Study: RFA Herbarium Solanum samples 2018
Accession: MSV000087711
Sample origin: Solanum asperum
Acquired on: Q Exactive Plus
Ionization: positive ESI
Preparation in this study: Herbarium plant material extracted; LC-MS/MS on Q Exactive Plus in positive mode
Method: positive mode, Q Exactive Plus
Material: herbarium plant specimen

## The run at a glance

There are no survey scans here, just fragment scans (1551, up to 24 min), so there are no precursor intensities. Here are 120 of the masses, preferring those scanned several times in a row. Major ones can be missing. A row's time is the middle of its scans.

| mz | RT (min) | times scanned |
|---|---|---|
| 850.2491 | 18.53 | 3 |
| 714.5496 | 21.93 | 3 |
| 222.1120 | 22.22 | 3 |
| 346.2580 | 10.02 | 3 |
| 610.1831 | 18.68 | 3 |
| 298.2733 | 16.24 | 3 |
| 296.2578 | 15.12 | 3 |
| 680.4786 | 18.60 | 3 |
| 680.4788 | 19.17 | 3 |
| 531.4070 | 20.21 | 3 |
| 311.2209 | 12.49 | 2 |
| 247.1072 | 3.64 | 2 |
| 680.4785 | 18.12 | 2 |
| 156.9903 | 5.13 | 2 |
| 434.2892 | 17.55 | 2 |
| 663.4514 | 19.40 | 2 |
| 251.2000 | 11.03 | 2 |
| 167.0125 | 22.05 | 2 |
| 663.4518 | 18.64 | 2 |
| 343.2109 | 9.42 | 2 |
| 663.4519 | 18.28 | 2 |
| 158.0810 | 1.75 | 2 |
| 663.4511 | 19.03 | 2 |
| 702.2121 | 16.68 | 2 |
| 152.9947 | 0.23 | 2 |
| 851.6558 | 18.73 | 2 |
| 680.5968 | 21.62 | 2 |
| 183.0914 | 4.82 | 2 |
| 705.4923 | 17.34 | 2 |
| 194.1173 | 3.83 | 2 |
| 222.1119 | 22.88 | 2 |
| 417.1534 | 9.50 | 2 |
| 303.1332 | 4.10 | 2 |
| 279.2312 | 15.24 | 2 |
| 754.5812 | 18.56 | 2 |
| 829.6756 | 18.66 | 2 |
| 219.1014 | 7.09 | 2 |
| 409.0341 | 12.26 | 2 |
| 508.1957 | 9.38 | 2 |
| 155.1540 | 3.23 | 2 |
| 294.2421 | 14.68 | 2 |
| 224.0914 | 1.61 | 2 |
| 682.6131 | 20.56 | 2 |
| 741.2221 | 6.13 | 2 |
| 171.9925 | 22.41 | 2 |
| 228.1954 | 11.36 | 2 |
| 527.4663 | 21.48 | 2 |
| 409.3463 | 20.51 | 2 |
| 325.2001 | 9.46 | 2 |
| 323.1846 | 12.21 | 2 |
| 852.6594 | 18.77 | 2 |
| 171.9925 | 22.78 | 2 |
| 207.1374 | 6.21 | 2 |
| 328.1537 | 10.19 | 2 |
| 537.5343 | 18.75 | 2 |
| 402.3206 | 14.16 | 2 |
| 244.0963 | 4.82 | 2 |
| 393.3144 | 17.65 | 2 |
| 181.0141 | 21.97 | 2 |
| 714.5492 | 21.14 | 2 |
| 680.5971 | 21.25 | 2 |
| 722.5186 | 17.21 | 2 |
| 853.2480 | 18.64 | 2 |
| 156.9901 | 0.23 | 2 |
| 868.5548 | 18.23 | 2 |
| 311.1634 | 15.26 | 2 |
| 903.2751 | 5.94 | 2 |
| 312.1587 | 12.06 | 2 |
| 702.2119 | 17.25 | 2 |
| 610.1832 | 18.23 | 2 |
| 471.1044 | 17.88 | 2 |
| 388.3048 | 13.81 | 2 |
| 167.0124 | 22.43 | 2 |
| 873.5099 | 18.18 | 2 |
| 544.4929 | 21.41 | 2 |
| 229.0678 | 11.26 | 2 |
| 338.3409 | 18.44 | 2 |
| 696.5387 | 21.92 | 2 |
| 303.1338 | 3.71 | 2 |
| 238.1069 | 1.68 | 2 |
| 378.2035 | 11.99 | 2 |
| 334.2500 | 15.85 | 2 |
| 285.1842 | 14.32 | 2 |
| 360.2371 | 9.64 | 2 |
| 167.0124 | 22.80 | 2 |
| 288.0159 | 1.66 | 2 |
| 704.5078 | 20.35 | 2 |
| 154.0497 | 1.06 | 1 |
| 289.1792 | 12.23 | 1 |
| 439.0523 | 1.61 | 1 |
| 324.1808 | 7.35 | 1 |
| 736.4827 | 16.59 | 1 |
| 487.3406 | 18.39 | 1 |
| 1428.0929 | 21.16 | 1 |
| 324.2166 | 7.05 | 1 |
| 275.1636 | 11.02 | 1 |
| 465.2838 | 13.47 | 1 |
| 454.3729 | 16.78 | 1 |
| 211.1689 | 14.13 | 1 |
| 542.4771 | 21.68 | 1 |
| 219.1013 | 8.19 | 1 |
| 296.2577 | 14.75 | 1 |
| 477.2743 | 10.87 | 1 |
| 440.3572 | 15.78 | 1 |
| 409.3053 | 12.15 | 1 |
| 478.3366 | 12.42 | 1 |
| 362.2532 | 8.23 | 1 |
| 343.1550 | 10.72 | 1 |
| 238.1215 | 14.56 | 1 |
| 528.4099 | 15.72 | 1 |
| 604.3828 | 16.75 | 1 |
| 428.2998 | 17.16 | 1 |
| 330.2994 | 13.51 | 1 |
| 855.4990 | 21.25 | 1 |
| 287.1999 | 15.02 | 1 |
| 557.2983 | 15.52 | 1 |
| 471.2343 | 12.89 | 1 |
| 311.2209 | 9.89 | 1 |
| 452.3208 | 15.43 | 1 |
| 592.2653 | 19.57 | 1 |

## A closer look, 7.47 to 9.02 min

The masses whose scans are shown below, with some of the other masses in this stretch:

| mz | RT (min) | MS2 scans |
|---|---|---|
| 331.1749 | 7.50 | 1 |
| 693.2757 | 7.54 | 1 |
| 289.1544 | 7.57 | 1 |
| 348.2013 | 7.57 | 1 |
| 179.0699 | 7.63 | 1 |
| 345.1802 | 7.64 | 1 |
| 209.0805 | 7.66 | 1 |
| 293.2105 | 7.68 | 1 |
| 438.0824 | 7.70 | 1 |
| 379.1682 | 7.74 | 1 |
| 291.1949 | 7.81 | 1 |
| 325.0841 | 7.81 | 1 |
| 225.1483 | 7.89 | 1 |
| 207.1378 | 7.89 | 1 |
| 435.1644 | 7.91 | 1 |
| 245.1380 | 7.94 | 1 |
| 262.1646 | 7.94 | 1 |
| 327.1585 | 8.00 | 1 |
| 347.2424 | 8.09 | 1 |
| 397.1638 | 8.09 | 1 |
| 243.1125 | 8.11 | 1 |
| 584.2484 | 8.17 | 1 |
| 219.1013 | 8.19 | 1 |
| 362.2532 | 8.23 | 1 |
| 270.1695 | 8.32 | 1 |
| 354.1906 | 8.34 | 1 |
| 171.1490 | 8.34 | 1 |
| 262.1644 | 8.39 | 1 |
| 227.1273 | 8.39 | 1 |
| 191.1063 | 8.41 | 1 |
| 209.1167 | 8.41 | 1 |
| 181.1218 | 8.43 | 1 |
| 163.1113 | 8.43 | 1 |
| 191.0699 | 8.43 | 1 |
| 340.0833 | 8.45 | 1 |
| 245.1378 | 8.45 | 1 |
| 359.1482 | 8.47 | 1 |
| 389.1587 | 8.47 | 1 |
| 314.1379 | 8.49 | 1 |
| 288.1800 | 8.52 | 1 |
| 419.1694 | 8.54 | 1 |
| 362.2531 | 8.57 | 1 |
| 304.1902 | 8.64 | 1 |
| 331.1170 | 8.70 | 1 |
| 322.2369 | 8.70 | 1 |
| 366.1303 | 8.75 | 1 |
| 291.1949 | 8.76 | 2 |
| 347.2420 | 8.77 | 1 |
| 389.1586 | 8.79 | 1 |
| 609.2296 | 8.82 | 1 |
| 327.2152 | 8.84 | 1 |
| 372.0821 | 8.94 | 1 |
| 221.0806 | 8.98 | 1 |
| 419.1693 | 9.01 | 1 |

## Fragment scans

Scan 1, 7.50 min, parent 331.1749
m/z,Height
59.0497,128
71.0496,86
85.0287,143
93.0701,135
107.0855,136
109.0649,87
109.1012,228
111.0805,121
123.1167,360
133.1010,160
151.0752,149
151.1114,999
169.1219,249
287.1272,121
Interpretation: Composition C16H27O7+; not identified further. (p = 1.00).
Annotated peaks: 169.1219 C10H17O2+; 151.1114 C10H15O+; 151.0752 C9H11O2+; 133.1010 C10H13+; 123.1167 C9H15+; 111.0805 C7H11O+; 109.1012 C8H13+; 109.0649 C7H9O+; 107.0855 C8H11+; 93.0701 C7H9+; 85.0287 C4H5O2+; 71.0496 C4H7O+; 59.0497 C3H7O+

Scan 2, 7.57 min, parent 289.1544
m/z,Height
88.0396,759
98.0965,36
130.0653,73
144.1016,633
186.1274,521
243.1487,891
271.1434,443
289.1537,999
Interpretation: Ion C16H21N2O3+, likely [M+H]+ of C16H20N2O3; structure open. (p = 0.98).
Annotated peaks: 289.1537 precursor; 271.1434 C16H19N2O2+; 243.1487 C15H19N2O+; 186.1274 C13H16N+; 144.1016 C7H14NO2+; 130.0653 C9H8N+; 98.0965 C6H12N+; 88.0396 C3H6NO2+
Ranked candidates for C16H20N2O3 [M+H]+: CC(C)CC(NCC(=O)c1c[nH]c2ccccc12)C(=O)O (in silico) 0.17; something else 0.83

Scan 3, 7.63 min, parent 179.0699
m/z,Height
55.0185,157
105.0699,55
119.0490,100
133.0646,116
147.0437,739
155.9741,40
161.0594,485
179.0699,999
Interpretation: [M+H]+, C10H10O3, c1cc(O)c(OC)cc1C=CC=O, Coniferyl aldehyde [level 2] Stereochemistry is not determined.
Annotated peaks: 179.0699 precursor; 161.0594 C10H9O2+; 147.0437 C9H7O2+ coumaroyl acylium; 133.0646 C9H9O+; 119.0490 C8H7O+; 105.0699 C8H9+; 55.0185 C3H3O+

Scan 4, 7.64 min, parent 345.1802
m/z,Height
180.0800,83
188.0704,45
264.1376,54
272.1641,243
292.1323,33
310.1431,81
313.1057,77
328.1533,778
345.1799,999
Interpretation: Ion C19H25N2O4+, likely [M+H]+ of C19H24N2O4; structure open. (p = 0.95).
Annotated peaks: 345.1799 precursor; 328.1533 C19H22NO4+; 310.1431 C19H20NO3+; 292.1323 C19H18NO2+; 272.1641 C17H22NO2+; 264.1376 C18H18NO+; 188.0704 C11H10NO2+; 180.0800 C13H10N+
Ranked candidates for C19H24N2O4 [M+H]+: O=C(O)CCCCCCC1NC(C(=O)O)Cc2c1[nH]c1ccccc21 (in silico) 0.14; something else 0.86

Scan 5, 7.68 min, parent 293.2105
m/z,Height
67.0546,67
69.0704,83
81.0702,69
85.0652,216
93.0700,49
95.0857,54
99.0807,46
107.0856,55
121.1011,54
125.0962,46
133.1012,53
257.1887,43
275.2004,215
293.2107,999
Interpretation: Composition C18H29O3+; not identified further. (p = 0.99).
Annotated peaks: 293.2107 precursor; 275.2004 C18H27O2+; 257.1887 C18H25O+; 133.1012 C10H13+; 125.0962 C8H13O+; 121.1011 C9H13+; 107.0856 C8H11+; 99.0807 C6H11O+; 95.0857 C7H11+; 93.0700 C7H9+; 85.0652 C5H9O+; 81.0702 C6H9+; 69.0704 C5H9+; 67.0546 C5H7+
Ranked candidates for C18H28O3 [M+H]+: FA 18:4+1O, CCC=CCC1C(=O)C=CC1CCCCCCCC(=O)O 0.05; something else 0.95

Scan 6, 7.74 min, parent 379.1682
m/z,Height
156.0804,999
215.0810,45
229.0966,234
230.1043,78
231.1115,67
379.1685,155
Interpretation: Small ions: 156.0804 C11H10N+. Candidate ion formulas, none certain: C19H27N2O4S+ 0.20.

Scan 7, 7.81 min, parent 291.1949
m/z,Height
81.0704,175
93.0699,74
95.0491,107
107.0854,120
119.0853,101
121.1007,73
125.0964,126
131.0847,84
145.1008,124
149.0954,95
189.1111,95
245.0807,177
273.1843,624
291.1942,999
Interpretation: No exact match. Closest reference: FA 18:2;O3 ([M+H-2H2O]+ 293.2111), shifted by -2.0157 (-H2). Ion formula C18H27O3+. The formula is firmer than the structure.
Annotated peaks: 291.1942 precursor; 273.1843 C18H25O2+; 149.0954 C10H13O+; 145.1008 C11H13+; 131.0847 C10H11+; 125.0964 C8H13O+; 121.1007 C9H13+; 119.0853 C9H11+; 107.0854 C8H11+; 95.0491 C6H7O+; 93.0699 C7H9+; 81.0704 C6H9+

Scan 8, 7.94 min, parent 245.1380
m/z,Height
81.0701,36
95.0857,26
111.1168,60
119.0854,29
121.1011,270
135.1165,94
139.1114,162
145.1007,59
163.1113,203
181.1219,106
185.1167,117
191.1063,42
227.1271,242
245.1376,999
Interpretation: Composition C12H21O5+; not identified further. (p = 1.00).
Annotated peaks: 245.1376 precursor; 227.1271 C12H19O4+; 191.1063 C12H15O2+; 185.1167 C10H17O3+; 181.1219 C11H17O2+; 163.1113 C11H15O+; 145.1007 C11H13+; 139.1114 C9H15O+; 135.1165 C10H15+; 121.1011 C9H13+; 119.0854 C9H11+; 111.1168 C8H15+; 95.0857 C7H11+; 81.0701 C6H9+

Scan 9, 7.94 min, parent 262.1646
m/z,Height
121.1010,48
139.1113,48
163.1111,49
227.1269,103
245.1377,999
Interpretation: Ion C12H24NO5+, likely [M+NH4]+ of C12H20O5; structure open. (p = 0.95).
Annotated peaks: 245.1377 C12H21O5+; 227.1269 C12H19O4+; 163.1111 C11H15O+; 139.1113 C9H15O+; 121.1010 C9H13+

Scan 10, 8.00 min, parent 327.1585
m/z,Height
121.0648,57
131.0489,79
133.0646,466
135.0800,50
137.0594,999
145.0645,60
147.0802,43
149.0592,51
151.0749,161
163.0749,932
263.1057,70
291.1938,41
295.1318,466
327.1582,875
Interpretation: Composition C20H23O4+; not identified further. (p = 1.00).
Annotated peaks: 327.1582 precursor; 295.1318 C19H19O3+; 263.1057 C18H15O2+; 163.0749 C10H11O2+; 151.0749 C9H11O2+; 149.0592 C9H9O2+; 147.0802 C10H11O+; 145.0645 C10H9O+; 137.0594 C8H9O2+; 135.0800 C9H11O+; 133.0646 C9H9O+; 131.0489 C9H7O+; 121.0648 C8H9O+

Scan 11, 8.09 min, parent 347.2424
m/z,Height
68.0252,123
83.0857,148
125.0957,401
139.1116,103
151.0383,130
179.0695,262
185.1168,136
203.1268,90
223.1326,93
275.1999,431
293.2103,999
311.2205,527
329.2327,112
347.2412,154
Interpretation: Ion C18H35O6+, likely [M+H]+ of C18H34O6; structure open. (p = 0.96).
Annotated peaks: 347.2412 precursor; 329.2327 C18H33O5+; 311.2205 C18H31O4+; 293.2103 C18H29O3+; 275.1999 C18H27O2+; 203.1268 C10H19O4+; 185.1168 C10H17O3+; 179.0695 C10H11O3+; 151.0383 C8H7O3+; 139.1116 C9H15O+; 125.0957 C8H13O+; 83.0857 C6H11+

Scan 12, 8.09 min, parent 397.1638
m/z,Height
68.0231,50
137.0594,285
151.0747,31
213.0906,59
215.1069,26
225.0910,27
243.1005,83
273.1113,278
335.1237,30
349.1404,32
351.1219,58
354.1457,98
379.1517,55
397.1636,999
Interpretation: Composition C23H25O6+; not identified further. (p = 0.98).
Annotated peaks: 397.1636 precursor; 354.1457 C21H22O5+•; 351.1219 C21H19O5+; 273.1113 C16H17O4+; 243.1005 C15H15O3+; 225.0910 C15H13O2+; 215.1069 C14H15O2+; 213.0906 C14H13O2+; 151.0747 C9H11O2+; 137.0594 C8H9O2+

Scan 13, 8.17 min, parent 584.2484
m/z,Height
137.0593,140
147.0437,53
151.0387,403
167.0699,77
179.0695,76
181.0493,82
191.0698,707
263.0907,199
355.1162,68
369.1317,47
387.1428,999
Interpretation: Candidate ion formulas, none certain: C31H38NO10+ 0.66. If C31H38NO10+: fragments: 387.1428 C21H23O7+, 369.1317 C21H21O6+, 355.1162 C20H19O6+, 263.0907 C14H15O5+, 191.0698 C11H11O3+, 181.0493 C9H9O4+, 179.0695 C10H11O3+, 167.0699 C9H11O3+, 151.0387 C8H7O3+, 147.0437 C9H7O2+, 137.0593 C8H9O2+.

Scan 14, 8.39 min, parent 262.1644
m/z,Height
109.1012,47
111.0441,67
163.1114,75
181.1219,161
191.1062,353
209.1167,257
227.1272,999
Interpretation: Composition C12H24NO5+; not identified further. (p = 1.00).
Annotated peaks: 227.1272 C12H19O4+; 209.1167 C12H17O3+; 191.1062 C12H15O2+; 181.1219 C11H17O2+; 163.1114 C11H15O+; 111.0441 C6H7O2+; 109.1012 C8H13+

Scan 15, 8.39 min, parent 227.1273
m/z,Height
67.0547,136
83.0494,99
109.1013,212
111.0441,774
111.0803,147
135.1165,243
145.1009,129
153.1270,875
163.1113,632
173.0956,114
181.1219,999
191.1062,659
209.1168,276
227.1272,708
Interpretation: Composition C12H19O4+; not identified further. (p = 1.00).
Annotated peaks: 227.1272 precursor; 209.1168 C12H17O3+; 191.1062 C12H15O2+; 181.1219 C11H17O2+; 173.0956 C12H13O+; 163.1113 C11H15O+; 153.1270 C10H17O+; 145.1009 C11H13+; 135.1165 C10H15+; 111.0803 C7H11O+; 111.0441 C6H7O2+; 109.1013 C8H13+; 83.0494 C5H7O+; 67.0547 C5H7+

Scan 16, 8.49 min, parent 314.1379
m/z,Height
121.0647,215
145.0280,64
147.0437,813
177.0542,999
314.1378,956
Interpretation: Composition C18H20NO4+; not identified further. (p = 1.00).
Annotated peaks: 314.1378 precursor; 177.0542 C10H9O3+; 147.0437 C9H7O2+; 145.0280 C9H5O2+; 121.0647 C8H9O+

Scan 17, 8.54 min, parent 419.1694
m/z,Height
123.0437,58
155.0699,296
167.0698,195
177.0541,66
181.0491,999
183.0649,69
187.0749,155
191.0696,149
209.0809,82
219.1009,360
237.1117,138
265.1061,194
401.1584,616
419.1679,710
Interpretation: Ion C22H27O8+, likely [M+H]+ of C22H26O8; structure open. (p = 0.91).
Annotated peaks: 419.1679 precursor; 401.1584 C22H25O7+; 265.1061 C14H17O5+; 237.1117 C13H17O4+; 219.1009 C13H15O3+; 209.0809 C11H13O4+; 191.0696 C11H11O3+; 187.0749 C12H11O2+; 183.0649 C9H11O4+; 181.0491 C9H9O4+; 177.0541 C10H9O3+; 167.0698 C9H11O3+; 155.0699 C8H11O3+; 123.0437 C7H7O2+
Ranked candidates for C22H26O8 [M+H]+: syringaresinol, COc1cc(C2OCC3C(c4cc(OC)c(O)c(OC)c4)OCC23)cc(OC)c1O 0.08; COc1cc(C(=O)C2COC(c3cc(OC)c(O)c(OC)c3)C2C)cc(OC)c1O (in silico) 0.04; something else 0.88

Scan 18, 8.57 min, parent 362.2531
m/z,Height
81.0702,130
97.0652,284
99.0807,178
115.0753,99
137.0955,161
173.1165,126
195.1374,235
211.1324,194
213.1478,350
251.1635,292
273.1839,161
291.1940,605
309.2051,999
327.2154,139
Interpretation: Ion C18H36NO6+, likely [M+NH4]+ of C18H32O6; structure open. (p = 0.96).
Annotated peaks: 327.2154 C18H31O5+; 309.2051 C18H29O4+; 273.1839 C18H25O2+; 251.1635 C15H23O3+; 213.1478 C12H21O3+; 195.1374 C12H19O2+; 173.1165 C9H17O3+; 137.0955 C9H13O+; 115.0753 C6H11O2+; 99.0807 C6H11O+; 97.0652 C6H9O+; 81.0702 C6H9+

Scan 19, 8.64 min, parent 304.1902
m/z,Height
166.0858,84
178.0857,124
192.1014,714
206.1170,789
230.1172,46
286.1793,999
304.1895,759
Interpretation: Composition C18H26NO3+; not identified further. (p = 1.00).
Annotated peaks: 304.1895 precursor; 286.1793 C18H24NO2+; 230.1172 C14H16NO2+; 206.1170 C12H16NO2+; 192.1014 C11H14NO2+; 178.0857 C10H12NO2+; 166.0858 C9H12NO2+

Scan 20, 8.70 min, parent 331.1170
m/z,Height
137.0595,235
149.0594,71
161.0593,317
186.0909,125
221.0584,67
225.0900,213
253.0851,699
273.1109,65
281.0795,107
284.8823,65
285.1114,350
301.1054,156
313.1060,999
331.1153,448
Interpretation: Ion C18H19O6+, likely [M+H]+ of C18H18O6; structure open. (p = 0.94).
Annotated peaks: 331.1153 precursor; 313.1060 C18H17O5+; 285.1114 C17H17O4+; 281.0795 C17H13O4+; 273.1109 C16H17O4+; 253.0851 C16H13O3+; 225.0900 C15H13O2+; 161.0593 C10H9O2+; 149.0594 C9H9O2+; 137.0595 C8H9O2+
Ranked candidates for C18H18O6 [M+H]+: Ficusal, COc1cc(C2Oc3c(OC)cc(C=O)cc3C2CO)ccc1O 0.34; COc1cc(O)cc(C2Oc3c(OC)cc(C=O)cc3C2CO)c1 0.05; 3,4-bis(4-hydroxy-3-methoxyphenyl)oxolan-2-one, COc1cc(C2COC(=O)C2c2ccc(O)c(OC)c2)ccc1O 0.05; something else 0.56

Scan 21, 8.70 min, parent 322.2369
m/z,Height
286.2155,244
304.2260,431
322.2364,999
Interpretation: Ion C19H32NO3+, likely [M+H]+ of C19H31NO3; structure open. (p = 0.78).
Annotated peaks: 322.2364 precursor; 304.2260 C19H30NO2+; 286.2155 C19H28NO+
Ranked candidates for C19H31NO3 [M+H]+: CC12CCC3C(CC(O)C4CC(O)CCC43C)C1CCC(=O)N2 0.11; CC(O)CC1CCC23C(=O)CC4CC(C)CC(O)C42CCCN13 0.06; something else 0.83

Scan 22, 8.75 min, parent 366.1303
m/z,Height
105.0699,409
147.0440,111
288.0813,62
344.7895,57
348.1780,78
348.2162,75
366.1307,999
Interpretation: Small ions: 105.0699 C8H9+. Candidate ion formulas, none certain: C22H18F2NO2+ 0.11.

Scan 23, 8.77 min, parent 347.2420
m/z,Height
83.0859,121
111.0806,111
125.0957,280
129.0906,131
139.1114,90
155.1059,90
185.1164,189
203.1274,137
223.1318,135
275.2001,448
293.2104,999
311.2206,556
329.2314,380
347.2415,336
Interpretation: Ion C18H35O6+, likely [M+H]+ of C18H34O6; structure open. (p = 0.99).
Annotated peaks: 347.2415 precursor; 329.2314 C18H33O5+; 311.2206 C18H31O4+; 293.2104 C18H29O3+; 275.2001 C18H27O2+; 203.1274 C10H19O4+; 185.1164 C10H17O3+; 155.1059 C9H15O2+; 139.1114 C9H15O+; 129.0906 C7H13O2+; 125.0957 C8H13O+; 111.0806 C7H11O+; 83.0859 C6H11+

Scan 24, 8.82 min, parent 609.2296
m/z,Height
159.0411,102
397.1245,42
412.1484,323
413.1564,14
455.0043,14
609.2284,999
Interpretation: Tentatively COc1cc(CC2COC(c3cc(OC)c(OC(CO)C(O)c4ccc(O)c(OC)c4)c(OC)c3)C2CO)ccc1O or a related isomer (C31H38O11, [M+Na]+). (p = 0.51).
Annotated peaks: 609.2284 precursor; 413.1564 C21H26NaO7+; 412.1484 C21H25NaO7+•; 397.1245 C20H22NaO7+; 159.0411 C8H8NaO2+
Ranked candidates for C31H38O11 [M+Na]+: COc1cc(CC2COC(c3cc(OC)c(OC(CO)C(O)c4ccc(O)c(OC)c4)c(OC)c3)C2CO)ccc1O 0.25; COc1cc(C(O)C(CO)Oc2c(OC)cc(C3Oc4c(OC)cc(CCCO)cc4C3CO)cc2OC)ccc1O 0.24; something else 0.51

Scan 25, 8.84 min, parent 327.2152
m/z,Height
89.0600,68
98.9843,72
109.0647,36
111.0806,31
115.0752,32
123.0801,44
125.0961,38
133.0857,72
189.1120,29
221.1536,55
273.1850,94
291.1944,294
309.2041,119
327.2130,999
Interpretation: Mass differences fit H2O to 309.2041, 2 H2O to 291.1944, 3 H2O to 273.1850. Small ions: 133.0857 C6H13O3+, 125.0961 C8H13O+, 123.0801 C8H11O+, 115.0752 C6H11O2+, 111.0806 C7H11O+, 109.0647 C7H9O+, 89.0600 C4H9O2+.

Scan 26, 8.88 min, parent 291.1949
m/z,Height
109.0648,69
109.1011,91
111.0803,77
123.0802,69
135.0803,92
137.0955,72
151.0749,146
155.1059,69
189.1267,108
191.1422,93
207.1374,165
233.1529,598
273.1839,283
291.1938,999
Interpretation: Composition C18H27O3+; not identified further. (p = 0.99).
Annotated peaks: 291.1938 precursor; 273.1839 C18H25O2+; 233.1529 C15H21O2+; 207.1374 C13H19O2+; 191.1422 C13H19O+; 189.1267 C13H17O+; 155.1059 C9H15O2+; 151.0749 C9H11O2+; 137.0955 C9H13O+; 135.0803 C9H11O+; 123.0802 C8H11O+; 111.0803 C7H11O+; 109.1011 C8H13+; 109.0648 C7H9O+

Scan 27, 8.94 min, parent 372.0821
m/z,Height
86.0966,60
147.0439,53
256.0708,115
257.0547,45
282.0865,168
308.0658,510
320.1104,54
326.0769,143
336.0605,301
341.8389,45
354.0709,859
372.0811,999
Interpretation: Ion C17H14N3O7+, likely [M+H]+ of C17H13N3O7; structure open. (p = 0.83).
Annotated peaks: 372.0811 precursor; 354.0709 C17H12N3O6+; 336.0605 C17H10N3O5+; 326.0769 C16H12N3O5+; 308.0658 C16H10N3O4+; 282.0865 C15H12N3O3+; 257.0547 C13H9N2O4+; 256.0708 C13H10N3O3+; 147.0439 C9H7O2+
Ranked candidates for C17H13N3O7 [M+H]+: COc1cc(C(O)C(=O)c2nc3ccc([N+](=O)[O-])cc3[nH]c2=O)ccc1O 0.39; something else 0.61

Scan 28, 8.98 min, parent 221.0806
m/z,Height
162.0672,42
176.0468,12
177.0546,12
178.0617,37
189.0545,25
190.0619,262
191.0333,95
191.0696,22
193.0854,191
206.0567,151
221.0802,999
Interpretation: C12H14O5, seen as [M+H-H2O]+. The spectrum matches 3,4,5-Trimethoxycinnamic acid, COc1cc(C=CC(=O)O)cc(OC)c1OC (MSI level 2).
Annotated peaks: 221.0802 precursor; 206.0567 C11H10O4+•; 193.0854 C11H13O3+; 191.0696 C11H11O3+; 191.0333 C10H7O4+; 190.0619 C11H10O3+•; 189.0545 C11H9O3+; 178.0617 C10H10O3+•; 177.0546 C10H9O3+ feruloyl acylium; 162.0672 C10H10O2+•

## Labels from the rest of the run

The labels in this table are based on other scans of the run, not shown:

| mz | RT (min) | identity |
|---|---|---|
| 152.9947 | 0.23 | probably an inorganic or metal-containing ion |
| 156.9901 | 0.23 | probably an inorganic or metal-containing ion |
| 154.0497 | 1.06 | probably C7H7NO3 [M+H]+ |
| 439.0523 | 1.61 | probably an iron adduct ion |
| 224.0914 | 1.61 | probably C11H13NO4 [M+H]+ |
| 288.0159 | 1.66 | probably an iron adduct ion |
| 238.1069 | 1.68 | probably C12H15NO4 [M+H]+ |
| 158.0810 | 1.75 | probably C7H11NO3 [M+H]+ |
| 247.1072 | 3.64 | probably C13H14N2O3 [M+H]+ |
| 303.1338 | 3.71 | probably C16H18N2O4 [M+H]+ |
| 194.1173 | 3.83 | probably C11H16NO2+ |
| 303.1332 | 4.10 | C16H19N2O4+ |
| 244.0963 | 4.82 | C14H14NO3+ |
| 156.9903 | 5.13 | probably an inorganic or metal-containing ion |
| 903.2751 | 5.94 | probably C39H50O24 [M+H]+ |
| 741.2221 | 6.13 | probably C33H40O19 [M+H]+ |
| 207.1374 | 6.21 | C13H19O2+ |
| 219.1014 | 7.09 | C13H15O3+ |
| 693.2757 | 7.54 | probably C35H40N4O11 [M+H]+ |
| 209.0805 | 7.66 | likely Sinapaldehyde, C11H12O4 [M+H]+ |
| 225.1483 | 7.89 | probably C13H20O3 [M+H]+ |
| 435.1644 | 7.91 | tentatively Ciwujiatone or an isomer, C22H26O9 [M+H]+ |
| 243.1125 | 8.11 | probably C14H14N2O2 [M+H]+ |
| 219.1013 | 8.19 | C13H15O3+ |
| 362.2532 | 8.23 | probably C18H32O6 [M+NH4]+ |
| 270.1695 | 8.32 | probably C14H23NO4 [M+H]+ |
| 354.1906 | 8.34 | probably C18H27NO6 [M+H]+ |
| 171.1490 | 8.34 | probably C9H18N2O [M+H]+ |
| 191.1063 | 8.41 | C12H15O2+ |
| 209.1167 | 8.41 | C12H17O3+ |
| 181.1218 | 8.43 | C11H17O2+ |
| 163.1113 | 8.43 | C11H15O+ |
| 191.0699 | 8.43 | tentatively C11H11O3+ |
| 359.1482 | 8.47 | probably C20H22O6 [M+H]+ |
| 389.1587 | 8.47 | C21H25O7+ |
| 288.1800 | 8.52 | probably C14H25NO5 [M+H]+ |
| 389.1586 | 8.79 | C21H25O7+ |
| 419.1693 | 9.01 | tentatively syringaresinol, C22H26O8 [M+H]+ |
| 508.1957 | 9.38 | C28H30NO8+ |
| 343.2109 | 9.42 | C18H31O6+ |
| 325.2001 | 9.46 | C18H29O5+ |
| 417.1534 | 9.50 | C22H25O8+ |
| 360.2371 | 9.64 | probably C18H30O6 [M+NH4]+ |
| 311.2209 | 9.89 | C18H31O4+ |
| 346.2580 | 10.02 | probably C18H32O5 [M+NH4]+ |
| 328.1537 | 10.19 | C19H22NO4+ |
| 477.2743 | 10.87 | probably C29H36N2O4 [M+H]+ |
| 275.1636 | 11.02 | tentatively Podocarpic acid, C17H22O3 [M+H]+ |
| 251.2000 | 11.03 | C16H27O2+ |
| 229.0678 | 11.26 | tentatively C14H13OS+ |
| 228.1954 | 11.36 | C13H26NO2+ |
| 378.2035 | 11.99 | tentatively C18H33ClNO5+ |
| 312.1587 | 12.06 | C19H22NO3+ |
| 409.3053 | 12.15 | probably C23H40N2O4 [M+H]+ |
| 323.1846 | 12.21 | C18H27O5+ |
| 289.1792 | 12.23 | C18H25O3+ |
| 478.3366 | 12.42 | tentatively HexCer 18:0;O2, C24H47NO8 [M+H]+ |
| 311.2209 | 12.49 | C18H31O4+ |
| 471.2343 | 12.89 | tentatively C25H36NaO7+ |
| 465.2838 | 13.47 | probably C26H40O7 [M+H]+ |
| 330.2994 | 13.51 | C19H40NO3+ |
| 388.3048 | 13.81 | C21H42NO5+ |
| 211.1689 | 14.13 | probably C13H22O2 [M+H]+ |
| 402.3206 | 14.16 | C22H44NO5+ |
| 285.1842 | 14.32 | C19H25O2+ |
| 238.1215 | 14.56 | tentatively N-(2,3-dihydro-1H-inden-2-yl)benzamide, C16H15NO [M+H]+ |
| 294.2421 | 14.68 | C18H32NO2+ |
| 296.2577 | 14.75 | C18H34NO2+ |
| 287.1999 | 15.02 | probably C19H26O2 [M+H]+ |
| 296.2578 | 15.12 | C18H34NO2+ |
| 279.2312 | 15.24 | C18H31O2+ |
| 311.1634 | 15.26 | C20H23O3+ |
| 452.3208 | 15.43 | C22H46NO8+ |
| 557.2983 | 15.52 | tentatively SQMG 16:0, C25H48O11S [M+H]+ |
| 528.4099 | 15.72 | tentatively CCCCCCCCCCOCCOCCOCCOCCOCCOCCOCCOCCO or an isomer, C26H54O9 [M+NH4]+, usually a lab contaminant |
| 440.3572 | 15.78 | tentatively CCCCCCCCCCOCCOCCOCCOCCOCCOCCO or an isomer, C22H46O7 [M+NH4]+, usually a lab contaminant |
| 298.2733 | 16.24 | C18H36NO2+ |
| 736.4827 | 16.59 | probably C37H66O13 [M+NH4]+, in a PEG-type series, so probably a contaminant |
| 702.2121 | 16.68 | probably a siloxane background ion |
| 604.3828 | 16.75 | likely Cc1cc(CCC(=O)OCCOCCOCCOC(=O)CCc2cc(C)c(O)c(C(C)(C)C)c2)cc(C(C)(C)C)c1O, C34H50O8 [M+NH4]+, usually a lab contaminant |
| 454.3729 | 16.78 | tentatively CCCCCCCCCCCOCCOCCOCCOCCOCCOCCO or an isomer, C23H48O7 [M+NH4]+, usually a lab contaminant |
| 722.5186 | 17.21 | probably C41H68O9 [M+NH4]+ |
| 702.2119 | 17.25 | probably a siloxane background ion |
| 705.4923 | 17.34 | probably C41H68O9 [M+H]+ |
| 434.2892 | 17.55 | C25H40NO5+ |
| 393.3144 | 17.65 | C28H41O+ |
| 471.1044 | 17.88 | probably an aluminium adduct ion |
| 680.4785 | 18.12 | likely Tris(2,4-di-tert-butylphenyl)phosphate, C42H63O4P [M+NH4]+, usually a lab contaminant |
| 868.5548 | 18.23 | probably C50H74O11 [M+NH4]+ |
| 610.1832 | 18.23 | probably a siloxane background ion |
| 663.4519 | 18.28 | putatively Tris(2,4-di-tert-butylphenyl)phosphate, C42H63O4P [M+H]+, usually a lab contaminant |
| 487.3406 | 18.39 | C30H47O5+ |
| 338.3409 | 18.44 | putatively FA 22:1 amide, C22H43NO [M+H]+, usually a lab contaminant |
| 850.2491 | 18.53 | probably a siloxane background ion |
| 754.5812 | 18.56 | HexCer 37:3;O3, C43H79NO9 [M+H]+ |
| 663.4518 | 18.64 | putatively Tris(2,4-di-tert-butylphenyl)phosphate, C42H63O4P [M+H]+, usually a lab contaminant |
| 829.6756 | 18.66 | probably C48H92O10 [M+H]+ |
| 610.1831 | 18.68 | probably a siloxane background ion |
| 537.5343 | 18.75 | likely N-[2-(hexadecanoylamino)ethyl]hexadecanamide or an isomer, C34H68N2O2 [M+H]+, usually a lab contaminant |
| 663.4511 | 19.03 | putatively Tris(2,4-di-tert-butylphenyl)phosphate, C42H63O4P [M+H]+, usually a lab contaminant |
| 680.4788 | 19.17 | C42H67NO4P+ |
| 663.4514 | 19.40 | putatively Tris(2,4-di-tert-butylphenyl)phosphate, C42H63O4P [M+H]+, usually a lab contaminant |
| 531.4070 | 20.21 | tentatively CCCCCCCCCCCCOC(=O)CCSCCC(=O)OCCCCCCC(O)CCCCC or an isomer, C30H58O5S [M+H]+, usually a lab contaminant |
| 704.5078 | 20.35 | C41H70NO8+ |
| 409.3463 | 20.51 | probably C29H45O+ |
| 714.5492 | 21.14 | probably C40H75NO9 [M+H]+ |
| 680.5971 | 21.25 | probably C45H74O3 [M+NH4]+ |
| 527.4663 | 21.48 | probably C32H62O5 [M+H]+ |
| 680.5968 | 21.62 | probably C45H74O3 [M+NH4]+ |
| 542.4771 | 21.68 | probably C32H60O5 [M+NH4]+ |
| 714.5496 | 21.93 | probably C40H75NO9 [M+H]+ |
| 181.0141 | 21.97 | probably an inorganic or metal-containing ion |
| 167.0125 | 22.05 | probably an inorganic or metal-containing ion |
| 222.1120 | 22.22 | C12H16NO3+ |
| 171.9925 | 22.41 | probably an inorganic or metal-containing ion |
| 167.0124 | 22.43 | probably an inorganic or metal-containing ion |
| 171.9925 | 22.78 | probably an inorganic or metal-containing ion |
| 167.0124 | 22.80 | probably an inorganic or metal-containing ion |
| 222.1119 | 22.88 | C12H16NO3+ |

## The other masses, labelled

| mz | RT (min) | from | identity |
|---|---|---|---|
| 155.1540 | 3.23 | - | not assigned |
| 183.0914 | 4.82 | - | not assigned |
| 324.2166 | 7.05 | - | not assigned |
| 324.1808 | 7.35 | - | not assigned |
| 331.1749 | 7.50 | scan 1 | C16H27O7+ |
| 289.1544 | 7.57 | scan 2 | probably C16H20N2O3 [M+H]+ |
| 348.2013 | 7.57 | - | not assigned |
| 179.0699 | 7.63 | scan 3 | putatively Coniferyl aldehyde, C10H10O3 [M+H]+ |
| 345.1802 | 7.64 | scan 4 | probably C19H24N2O4 [M+H]+ |
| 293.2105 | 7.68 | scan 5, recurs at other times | C18H29O3+ (perhaps background, or a peak's tail) |
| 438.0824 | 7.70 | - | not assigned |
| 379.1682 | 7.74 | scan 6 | not assigned |
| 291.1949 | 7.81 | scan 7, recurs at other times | C18H27O3+ (perhaps background, or a peak's tail) |
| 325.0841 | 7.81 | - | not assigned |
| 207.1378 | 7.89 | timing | probably [M+H-H2O]+ of the molecule that gives 225.1483 (C13H20O3) |
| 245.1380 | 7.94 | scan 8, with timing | probably [M+H]+ of the molecule that gives 262.1646 (C12H20O5) |
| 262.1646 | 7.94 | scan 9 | probably C12H20O5 [M+NH4]+ |
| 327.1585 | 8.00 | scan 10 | C20H23O4+ |
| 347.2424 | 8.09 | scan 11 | probably C18H34O6 [M+H]+ |
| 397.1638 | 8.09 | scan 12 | C23H25O6+ |
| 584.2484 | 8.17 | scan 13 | not assigned |
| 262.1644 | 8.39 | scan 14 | C12H24NO5+ |
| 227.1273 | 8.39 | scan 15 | C12H19O4+ |
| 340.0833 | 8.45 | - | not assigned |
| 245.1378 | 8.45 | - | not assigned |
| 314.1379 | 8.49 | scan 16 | C18H20NO4+ |
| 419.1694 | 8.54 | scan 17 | probably C22H26O8 [M+H]+ |
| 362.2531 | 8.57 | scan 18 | probably C18H32O6 [M+NH4]+ |
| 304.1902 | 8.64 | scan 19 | C18H26NO3+ |
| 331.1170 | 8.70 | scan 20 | probably C18H18O6 [M+H]+ |
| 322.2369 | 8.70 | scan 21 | probably C19H31NO3 [M+H]+ |
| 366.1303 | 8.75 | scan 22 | not assigned |
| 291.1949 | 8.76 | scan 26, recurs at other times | C18H27O3+ (perhaps background, or a peak's tail) |
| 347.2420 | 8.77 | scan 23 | probably C18H34O6 [M+H]+ |
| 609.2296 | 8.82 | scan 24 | tentatively COc1cc(CC2COC(c3cc(OC)c(OC(CO)C(O)c4ccc(O)c(OC)c4)c(OC)c3)C2CO)ccc1O or an isomer, C31H38O11 [M+Na]+ |
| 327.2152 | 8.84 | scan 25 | not assigned |
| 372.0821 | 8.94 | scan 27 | probably C17H13N3O7 [M+H]+ |
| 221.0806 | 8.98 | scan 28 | putatively 3,4,5-Trimethoxycinnamic acid, C12H14O5 [M+H-H2O]+ |
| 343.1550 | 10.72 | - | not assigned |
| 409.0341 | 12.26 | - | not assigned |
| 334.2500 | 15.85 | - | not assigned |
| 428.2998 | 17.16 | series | likely an ethoxylated polymer, one of a series 44.026 Da apart in neutral mass |
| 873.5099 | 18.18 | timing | probably [M+Na]+ of the molecule that gives 868.5548 (C50H74O11) |
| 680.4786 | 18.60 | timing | probably [M+NH4]+ of the molecule that gives 663.4518 (putatively Tris(2,4-di-tert-butylphenyl)phosphate), usually a lab contaminant |
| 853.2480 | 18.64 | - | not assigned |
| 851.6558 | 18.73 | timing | probably [M+Na]+ of the molecule that gives 829.6756 (C48H92O10) |
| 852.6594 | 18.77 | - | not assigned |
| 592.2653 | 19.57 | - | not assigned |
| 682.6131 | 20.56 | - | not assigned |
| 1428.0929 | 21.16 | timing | probably [2M+H]+ of the molecule that gives 714.5492 (C40H75NO9) |
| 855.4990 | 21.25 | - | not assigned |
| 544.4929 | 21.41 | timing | probably [M+NH4]+ of the molecule that gives 527.4663 (C32H62O5) |
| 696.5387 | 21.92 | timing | probably [M+H-H2O]+ of the molecule that gives 714.5496 (C40H75NO9) |

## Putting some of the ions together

- At 7.89 min, 2 masses probably come from one molecule, C13H20O3: 225.1483 [M+H]+ and 207.1378 [M+H-H2O]+.
- At 7.94 min, 2 masses probably come from one molecule, C12H20O5: 262.1646 [M+NH4]+ and 245.1380 [M+H]+.
- At 18.23 min, 2 masses probably come from one molecule, C50H74O11: 868.5548 [M+NH4]+ and 873.5099 [M+Na]+.
- At 18.64 min, 2 masses probably come from one molecule, putatively Tris(2,4-di-tert-butylphenyl)phosphate (C42H63O4P), usually a lab contaminant: 663.4518 [M+H]+ and 680.4786 [M+NH4]+.
- At 18.66 min, 2 masses probably come from one molecule, C48H92O10: 829.6756 [M+H]+ and 851.6558 [M+Na]+.
- At 21.14 min, 2 masses probably come from one molecule, C40H75NO9: 714.5492 [M+H]+ and 1428.0929 [2M+H]+.
- At 21.48 min, 2 masses probably come from one molecule, C32H62O5: 527.4663 [M+H]+ and 544.4929 [M+NH4]+.
- At 21.93 min, 2 masses probably come from one molecule, C40H75NO9: 714.5496 [M+H]+ and 696.5387 [M+H-H2O]+.